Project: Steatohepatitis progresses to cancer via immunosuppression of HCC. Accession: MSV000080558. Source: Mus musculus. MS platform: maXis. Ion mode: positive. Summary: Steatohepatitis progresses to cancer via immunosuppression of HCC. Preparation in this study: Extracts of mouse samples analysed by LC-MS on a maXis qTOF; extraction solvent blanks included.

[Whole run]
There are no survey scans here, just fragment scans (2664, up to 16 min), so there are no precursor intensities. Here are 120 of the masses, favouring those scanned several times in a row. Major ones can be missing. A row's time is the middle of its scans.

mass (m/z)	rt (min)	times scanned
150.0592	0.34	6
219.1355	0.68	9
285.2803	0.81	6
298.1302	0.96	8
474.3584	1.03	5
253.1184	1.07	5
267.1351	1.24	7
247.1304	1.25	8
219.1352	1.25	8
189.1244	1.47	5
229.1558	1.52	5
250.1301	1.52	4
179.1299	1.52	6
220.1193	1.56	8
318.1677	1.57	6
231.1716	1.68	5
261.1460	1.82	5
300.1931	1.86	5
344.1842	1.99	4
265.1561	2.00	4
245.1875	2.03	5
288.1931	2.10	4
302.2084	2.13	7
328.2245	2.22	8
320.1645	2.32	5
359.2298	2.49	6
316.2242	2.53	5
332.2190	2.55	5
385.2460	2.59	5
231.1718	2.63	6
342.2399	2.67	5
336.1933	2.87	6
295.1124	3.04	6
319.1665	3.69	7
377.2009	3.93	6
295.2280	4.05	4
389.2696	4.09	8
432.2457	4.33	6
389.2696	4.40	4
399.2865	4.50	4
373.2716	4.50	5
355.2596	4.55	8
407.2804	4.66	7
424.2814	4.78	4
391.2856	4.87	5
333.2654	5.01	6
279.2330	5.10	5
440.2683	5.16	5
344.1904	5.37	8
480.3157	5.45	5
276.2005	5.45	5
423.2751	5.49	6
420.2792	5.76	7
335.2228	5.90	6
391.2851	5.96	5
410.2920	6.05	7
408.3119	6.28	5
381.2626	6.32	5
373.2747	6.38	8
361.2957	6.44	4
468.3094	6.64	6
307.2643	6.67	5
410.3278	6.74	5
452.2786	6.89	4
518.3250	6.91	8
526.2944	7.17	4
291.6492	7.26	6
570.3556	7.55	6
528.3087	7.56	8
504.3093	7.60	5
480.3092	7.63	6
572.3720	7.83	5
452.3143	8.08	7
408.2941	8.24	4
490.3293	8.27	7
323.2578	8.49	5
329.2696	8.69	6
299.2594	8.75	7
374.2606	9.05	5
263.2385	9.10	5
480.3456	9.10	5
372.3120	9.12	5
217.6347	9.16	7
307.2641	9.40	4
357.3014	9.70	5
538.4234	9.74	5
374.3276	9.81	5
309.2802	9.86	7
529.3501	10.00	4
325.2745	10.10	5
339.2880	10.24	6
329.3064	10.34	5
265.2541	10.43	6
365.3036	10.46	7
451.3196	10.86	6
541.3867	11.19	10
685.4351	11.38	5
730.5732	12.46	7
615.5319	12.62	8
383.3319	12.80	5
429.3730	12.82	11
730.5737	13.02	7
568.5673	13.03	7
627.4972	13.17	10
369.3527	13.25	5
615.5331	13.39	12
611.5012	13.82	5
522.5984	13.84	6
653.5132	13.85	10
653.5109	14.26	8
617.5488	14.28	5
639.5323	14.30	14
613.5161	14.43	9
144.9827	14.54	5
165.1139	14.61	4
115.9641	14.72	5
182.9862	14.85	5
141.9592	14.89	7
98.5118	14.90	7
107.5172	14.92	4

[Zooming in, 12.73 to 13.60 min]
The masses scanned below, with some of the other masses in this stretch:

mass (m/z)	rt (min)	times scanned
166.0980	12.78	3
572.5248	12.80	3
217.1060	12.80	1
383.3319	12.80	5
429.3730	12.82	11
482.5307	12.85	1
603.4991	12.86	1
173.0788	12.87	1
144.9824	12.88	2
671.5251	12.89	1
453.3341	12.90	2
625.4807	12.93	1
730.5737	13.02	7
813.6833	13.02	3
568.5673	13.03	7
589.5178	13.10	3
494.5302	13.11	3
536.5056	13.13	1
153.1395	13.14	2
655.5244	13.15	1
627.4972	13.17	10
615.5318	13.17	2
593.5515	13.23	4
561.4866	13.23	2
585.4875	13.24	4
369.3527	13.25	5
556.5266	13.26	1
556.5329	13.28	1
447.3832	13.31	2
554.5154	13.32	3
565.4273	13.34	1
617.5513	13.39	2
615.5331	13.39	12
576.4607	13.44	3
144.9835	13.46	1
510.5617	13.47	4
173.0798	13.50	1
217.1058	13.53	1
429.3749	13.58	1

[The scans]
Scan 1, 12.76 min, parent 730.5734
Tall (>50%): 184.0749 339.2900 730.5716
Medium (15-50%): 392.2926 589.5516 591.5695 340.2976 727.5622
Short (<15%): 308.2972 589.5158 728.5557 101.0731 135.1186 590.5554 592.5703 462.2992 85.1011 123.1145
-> The ion is C41H81NO7P+. Class: Glycerophospholipids.
Fragment ions:
- 85.1011: C6H13+
- 135.1186: C10H15+
- 308.2972: C20H38NO+
- 339.2900: C21H39O3+
- 462.2992: C23H45NO6P+
- 730.5716: C41H81NO7P+ (precursor)

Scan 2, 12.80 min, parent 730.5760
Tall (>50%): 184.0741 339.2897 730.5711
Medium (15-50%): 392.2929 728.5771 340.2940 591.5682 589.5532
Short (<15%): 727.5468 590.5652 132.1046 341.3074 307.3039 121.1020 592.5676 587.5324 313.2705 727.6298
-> The ion is C41H81NO7P+. Class: Glycerophospholipids.
Fragment ions:
- 121.1020: C9H13+
- 184.0741: C5H15NO4P+
- 339.2897: C21H39O3+
- 341.3074: C21H41O3+
- 589.5532: C39H73O3+
- 590.5652: C35H77NO3P+
- 592.5676: C38H74NO3+
- 730.5711: C41H81NO7P+ (precursor)

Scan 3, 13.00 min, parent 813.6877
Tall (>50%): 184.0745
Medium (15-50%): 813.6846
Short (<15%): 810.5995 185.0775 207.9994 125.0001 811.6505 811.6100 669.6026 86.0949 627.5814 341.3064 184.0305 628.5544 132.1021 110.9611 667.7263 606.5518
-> SM 42:2;O2, C47H93N2O6P, [M+H]+; sphingomyelin by its class-specific fragments.
Fragment ions:
- 207.9994: C5H7NO6P+
- 813.6846: C47H94N2O6P+ (precursor)

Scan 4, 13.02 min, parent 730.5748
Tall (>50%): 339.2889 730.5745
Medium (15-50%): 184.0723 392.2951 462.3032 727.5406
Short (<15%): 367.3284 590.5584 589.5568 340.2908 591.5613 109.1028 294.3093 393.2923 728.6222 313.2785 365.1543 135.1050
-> The ion is C41H81NO7P+. Class: Glycerophospholipids.
Fragment ions:
- 109.1028: C8H13+
- 184.0723: C5H15NO4P+
- 339.2889: C21H39O3+
- 462.3032: C23H45NO6P+
- 589.5568: C39H73O3+
- 730.5745: C41H81NO7P+ (precursor)

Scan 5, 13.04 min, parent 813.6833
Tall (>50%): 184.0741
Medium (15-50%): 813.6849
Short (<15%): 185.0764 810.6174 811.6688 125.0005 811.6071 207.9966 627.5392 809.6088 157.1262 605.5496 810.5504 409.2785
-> [M+H]+ of SM 42:2;O2, C47H93N2O6P (rule-based lipid annotation).
Fragment ions:
- 125.0005: C2H6O4P+
- 184.0741: C5H15NO4P+
- 813.6849: C47H94N2O6P+ (precursor)

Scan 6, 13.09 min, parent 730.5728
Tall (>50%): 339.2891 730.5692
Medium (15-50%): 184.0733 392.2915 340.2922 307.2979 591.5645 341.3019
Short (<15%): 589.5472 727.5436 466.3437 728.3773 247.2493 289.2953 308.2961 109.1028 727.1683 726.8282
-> The ion is C41H81NO7P+. Class: Glycerophospholipids.
Fragment ions:
- 109.1028: C8H13+
- 184.0733: C5H15NO4P+
- 307.2979: C21H39O+
- 308.2961: C20H38NO+
- 339.2891: C21H39O3+
- 392.2915: C20H43NO4P+
- 730.5692: C41H81NO7P+ (precursor)

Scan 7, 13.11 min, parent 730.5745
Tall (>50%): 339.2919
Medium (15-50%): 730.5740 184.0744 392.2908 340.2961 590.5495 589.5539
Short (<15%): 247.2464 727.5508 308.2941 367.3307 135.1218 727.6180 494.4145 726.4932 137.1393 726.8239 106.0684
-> The ion is C41H81NO7P+.
Fragment ions:
- 184.0744: C5H15NO4P+
- 308.2941: C20H38NO+
- 339.2919: C21H39O3+
- 392.2908: C20H43NO4P+
- 589.5539: C39H73O3+
- 730.5740: C41H81NO7P+ (precursor)

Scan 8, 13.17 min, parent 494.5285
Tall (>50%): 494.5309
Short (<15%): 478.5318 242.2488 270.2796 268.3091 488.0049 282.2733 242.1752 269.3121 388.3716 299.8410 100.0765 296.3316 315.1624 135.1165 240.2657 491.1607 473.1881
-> Ranked ion formulas (unconfirmed): C33H68NO+ 0.34.

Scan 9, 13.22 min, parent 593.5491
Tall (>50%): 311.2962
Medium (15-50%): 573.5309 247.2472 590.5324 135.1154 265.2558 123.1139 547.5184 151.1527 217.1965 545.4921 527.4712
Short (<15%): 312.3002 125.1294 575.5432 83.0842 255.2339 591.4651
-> Ion formula probably C38H73O4+.

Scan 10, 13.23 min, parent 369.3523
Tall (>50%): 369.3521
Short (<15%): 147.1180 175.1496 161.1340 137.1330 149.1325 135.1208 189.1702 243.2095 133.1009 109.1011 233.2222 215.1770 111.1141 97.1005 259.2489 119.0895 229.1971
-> The ion is C27H45+. Class: Steroids and steroid derivatives.
Fragment ions:
- 97.1005: C7H13+
- 109.1011: C8H13+
- 133.1009: C10H13+
- 137.1330: C10H17+
- 147.1180: C11H15+
- 149.1325: C11H17+
- 161.1340: C12H17+
- 175.1496: C13H19+
- 229.1971: C17H25+
- 243.2095: C18H27+
- 369.3521: C27H45+ (precursor)

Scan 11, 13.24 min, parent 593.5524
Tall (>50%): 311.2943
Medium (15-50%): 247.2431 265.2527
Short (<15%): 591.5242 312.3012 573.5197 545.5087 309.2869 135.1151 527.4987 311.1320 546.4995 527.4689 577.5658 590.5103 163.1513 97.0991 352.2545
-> The ion is C38H73O4+. Class: Fatty Acyls.
Fragment ions:
- 247.2431: C18H31+
- 265.2527: C18H33O+
- 311.2943: C20H39O2+

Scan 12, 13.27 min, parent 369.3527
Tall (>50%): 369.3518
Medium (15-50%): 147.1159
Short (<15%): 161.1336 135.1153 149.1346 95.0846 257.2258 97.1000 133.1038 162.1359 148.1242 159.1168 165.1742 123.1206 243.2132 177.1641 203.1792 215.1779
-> The ion is C27H45+.
Fragment ions:
- 95.0846: C7H11+
- 97.1000: C7H13+
- 147.1159: C11H15+
- 159.1168: C12H15+
- 161.1336: C12H17+
- 177.1641: C13H21+
- 203.1792: C15H23+
- 243.2132: C18H27+
- 257.2258: C19H29+
- 369.3518: C27H45+ (precursor)
Ranked candidates:
- Cholesterol, CC(C)CCCC(C)C1CCC2C3CC=C4CC(O)CCC4(C)C3CCC12C as [M+H-H2O]+: 10%
- CC(C)CCCC(C)C1CCC2C3CC(O)C4=CCCCC4(C)C3CCC12C as [M+H-H2O]+: 6%
- CC(C)CCCC(C)C1CCC2C3C(CCC12C)C1(C)CCC(O)CC12CC32 as [M+H-H2O]+: 4%
- CC(C)=CCCC(C)C1CCC2C3CC=C4CCCCC4(C)C3CCC12C as [M+H]+: 3%
- something else: 77%

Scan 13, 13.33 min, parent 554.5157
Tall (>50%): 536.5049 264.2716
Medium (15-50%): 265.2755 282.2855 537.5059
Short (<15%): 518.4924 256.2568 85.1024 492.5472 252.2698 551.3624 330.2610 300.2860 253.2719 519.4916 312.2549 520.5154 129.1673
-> Probably Cer 34:1;O3, C34H67NO4, as [M+H]+.
Fragment ions:
- 85.1024: C6H13+
- 252.2698: C17H34N+
- 264.2716: C18H34N+
- 312.2549: C18H34NO3+
- 518.4924: C34H64NO2+ loss of 2 H2O
- 536.5049: C34H66NO3+ loss of H2O

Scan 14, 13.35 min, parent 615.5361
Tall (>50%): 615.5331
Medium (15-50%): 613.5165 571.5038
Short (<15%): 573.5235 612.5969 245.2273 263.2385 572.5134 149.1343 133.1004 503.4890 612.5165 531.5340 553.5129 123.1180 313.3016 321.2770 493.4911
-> Ion formula probably C40H71O4+. This scan alone may not settle the call.

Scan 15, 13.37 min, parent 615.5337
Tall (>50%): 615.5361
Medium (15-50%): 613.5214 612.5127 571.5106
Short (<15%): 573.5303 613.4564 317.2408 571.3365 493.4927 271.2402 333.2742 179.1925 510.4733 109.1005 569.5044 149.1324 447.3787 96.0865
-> Ion formula probably C38H72NaO4+. This scan alone may not settle the call.

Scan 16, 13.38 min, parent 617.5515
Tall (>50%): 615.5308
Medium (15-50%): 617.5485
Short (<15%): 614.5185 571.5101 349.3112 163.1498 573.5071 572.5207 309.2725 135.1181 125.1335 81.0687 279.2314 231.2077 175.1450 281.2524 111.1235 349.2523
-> Losses from the precursor: C2H6O to 571.5101. By mass alone: 163.1498 C12H19+.

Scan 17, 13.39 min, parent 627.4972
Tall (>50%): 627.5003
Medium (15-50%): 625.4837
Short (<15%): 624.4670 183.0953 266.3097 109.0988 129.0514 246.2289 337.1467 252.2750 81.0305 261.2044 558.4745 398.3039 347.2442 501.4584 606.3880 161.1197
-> Ion formula probably C40H67O5+. This scan alone may not settle the call.

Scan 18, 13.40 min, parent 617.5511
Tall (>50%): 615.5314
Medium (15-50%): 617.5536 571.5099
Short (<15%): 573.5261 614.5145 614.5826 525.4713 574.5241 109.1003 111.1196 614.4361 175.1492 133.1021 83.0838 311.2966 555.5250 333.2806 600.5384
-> Losses from the precursor: C2H6O to 571.5099. Ranked ion formulas (unconfirmed): C40H73O4+ 0.61. Top candidate: [M+H]+ of C40H72O4. Assuming C40H73O4+: peaks explained: 573.5261 C38H69O3+, 571.5099 C38H67O3+, 175.1492 C13H19+, 133.1021 C10H13+, 109.1003 C8H13+.

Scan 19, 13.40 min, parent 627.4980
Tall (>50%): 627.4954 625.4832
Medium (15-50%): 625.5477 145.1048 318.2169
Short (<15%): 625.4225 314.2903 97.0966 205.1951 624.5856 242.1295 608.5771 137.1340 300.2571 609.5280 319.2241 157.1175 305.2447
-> Ion formula probably C40H67O5+. This scan alone may not settle the call.

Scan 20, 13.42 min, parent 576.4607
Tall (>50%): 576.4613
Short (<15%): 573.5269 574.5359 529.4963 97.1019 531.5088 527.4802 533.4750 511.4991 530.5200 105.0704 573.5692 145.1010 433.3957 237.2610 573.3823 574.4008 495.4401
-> The ion is C33H63NNaO5+. Another ion of the same compound would help confirm this.

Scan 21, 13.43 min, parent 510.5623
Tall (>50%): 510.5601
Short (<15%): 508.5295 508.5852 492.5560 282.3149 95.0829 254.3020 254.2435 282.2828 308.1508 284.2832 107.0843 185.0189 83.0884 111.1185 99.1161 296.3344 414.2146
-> Ion formula probably C34H72NO+. This scan alone may not settle the call.

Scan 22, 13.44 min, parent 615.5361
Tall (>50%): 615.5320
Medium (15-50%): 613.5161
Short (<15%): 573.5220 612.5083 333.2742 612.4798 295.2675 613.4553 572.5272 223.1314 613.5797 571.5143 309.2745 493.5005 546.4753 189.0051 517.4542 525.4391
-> Ion formula probably C38H72NaO4+. This scan alone may not settle the call.

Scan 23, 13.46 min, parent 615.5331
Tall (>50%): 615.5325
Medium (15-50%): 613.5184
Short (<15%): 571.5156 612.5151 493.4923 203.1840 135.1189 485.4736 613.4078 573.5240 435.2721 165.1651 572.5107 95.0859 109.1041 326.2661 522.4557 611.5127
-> Ion formula probably C38H72NaO4+. This scan alone may not settle the call.

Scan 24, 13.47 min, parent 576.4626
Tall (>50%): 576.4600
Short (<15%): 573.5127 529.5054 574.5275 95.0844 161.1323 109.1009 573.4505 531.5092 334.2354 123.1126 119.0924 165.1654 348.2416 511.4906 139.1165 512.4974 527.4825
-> Ion formula probably C33H63NNaO5+. Another ion of the same compound would help confirm this.

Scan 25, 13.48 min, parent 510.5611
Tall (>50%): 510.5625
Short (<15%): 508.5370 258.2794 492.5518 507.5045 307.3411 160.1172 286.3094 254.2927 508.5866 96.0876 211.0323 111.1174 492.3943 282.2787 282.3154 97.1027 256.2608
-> Ion formula probably C34H72NO+. This scan alone may not settle the call.

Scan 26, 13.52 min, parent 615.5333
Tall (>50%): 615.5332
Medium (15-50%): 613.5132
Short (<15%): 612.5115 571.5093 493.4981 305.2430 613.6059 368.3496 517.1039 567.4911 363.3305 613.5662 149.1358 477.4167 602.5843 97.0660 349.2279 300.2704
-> Ion formula probably C40H71O4+. This scan alone may not settle the call.

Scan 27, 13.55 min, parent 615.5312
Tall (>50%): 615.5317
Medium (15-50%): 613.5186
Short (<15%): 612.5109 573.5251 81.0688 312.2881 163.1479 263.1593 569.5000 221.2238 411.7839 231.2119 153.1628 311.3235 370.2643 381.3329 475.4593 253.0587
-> Ion formula probably C40H71O4+. This scan alone may not settle the call.

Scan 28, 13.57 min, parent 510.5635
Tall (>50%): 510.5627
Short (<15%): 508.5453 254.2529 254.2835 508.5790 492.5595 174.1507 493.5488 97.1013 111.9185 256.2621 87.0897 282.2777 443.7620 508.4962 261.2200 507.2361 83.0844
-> Ion formula probably C34H72NO+. This scan alone may not settle the call.

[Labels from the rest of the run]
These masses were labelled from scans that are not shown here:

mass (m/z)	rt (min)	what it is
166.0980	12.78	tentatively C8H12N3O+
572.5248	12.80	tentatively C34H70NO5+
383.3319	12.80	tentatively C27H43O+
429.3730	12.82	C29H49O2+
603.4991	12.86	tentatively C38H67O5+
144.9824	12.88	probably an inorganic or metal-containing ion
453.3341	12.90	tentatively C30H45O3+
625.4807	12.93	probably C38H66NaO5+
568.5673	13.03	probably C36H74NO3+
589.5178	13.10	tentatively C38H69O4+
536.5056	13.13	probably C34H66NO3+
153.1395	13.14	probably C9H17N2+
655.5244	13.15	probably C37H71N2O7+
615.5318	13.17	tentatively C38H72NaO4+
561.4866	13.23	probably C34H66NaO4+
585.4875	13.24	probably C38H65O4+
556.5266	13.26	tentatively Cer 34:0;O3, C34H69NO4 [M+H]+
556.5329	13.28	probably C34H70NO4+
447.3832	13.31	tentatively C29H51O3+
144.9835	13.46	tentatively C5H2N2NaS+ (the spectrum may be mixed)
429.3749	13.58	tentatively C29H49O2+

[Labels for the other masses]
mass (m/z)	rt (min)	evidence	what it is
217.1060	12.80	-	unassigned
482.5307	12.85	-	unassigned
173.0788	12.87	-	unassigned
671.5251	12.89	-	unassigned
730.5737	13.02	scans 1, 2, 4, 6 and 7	C41H81NO7P+
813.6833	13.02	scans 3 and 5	SM 42:2;O2, C47H93N2O6P [M+H]+
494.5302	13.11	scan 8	unassigned
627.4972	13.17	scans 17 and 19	tentatively C40H67O5+
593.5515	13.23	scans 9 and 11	tentatively C38H73O4+
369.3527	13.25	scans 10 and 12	C27H45+
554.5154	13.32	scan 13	likely Cer 34:1;O3, C34H67NO4 [M+H]+
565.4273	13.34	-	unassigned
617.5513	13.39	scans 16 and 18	unassigned
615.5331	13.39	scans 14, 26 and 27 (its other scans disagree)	tentatively C40H71O4+
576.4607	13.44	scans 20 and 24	probably C33H63NNaO5+
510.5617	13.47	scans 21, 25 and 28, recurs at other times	tentatively C34H72NO+ (perhaps background, or a peak's tail)
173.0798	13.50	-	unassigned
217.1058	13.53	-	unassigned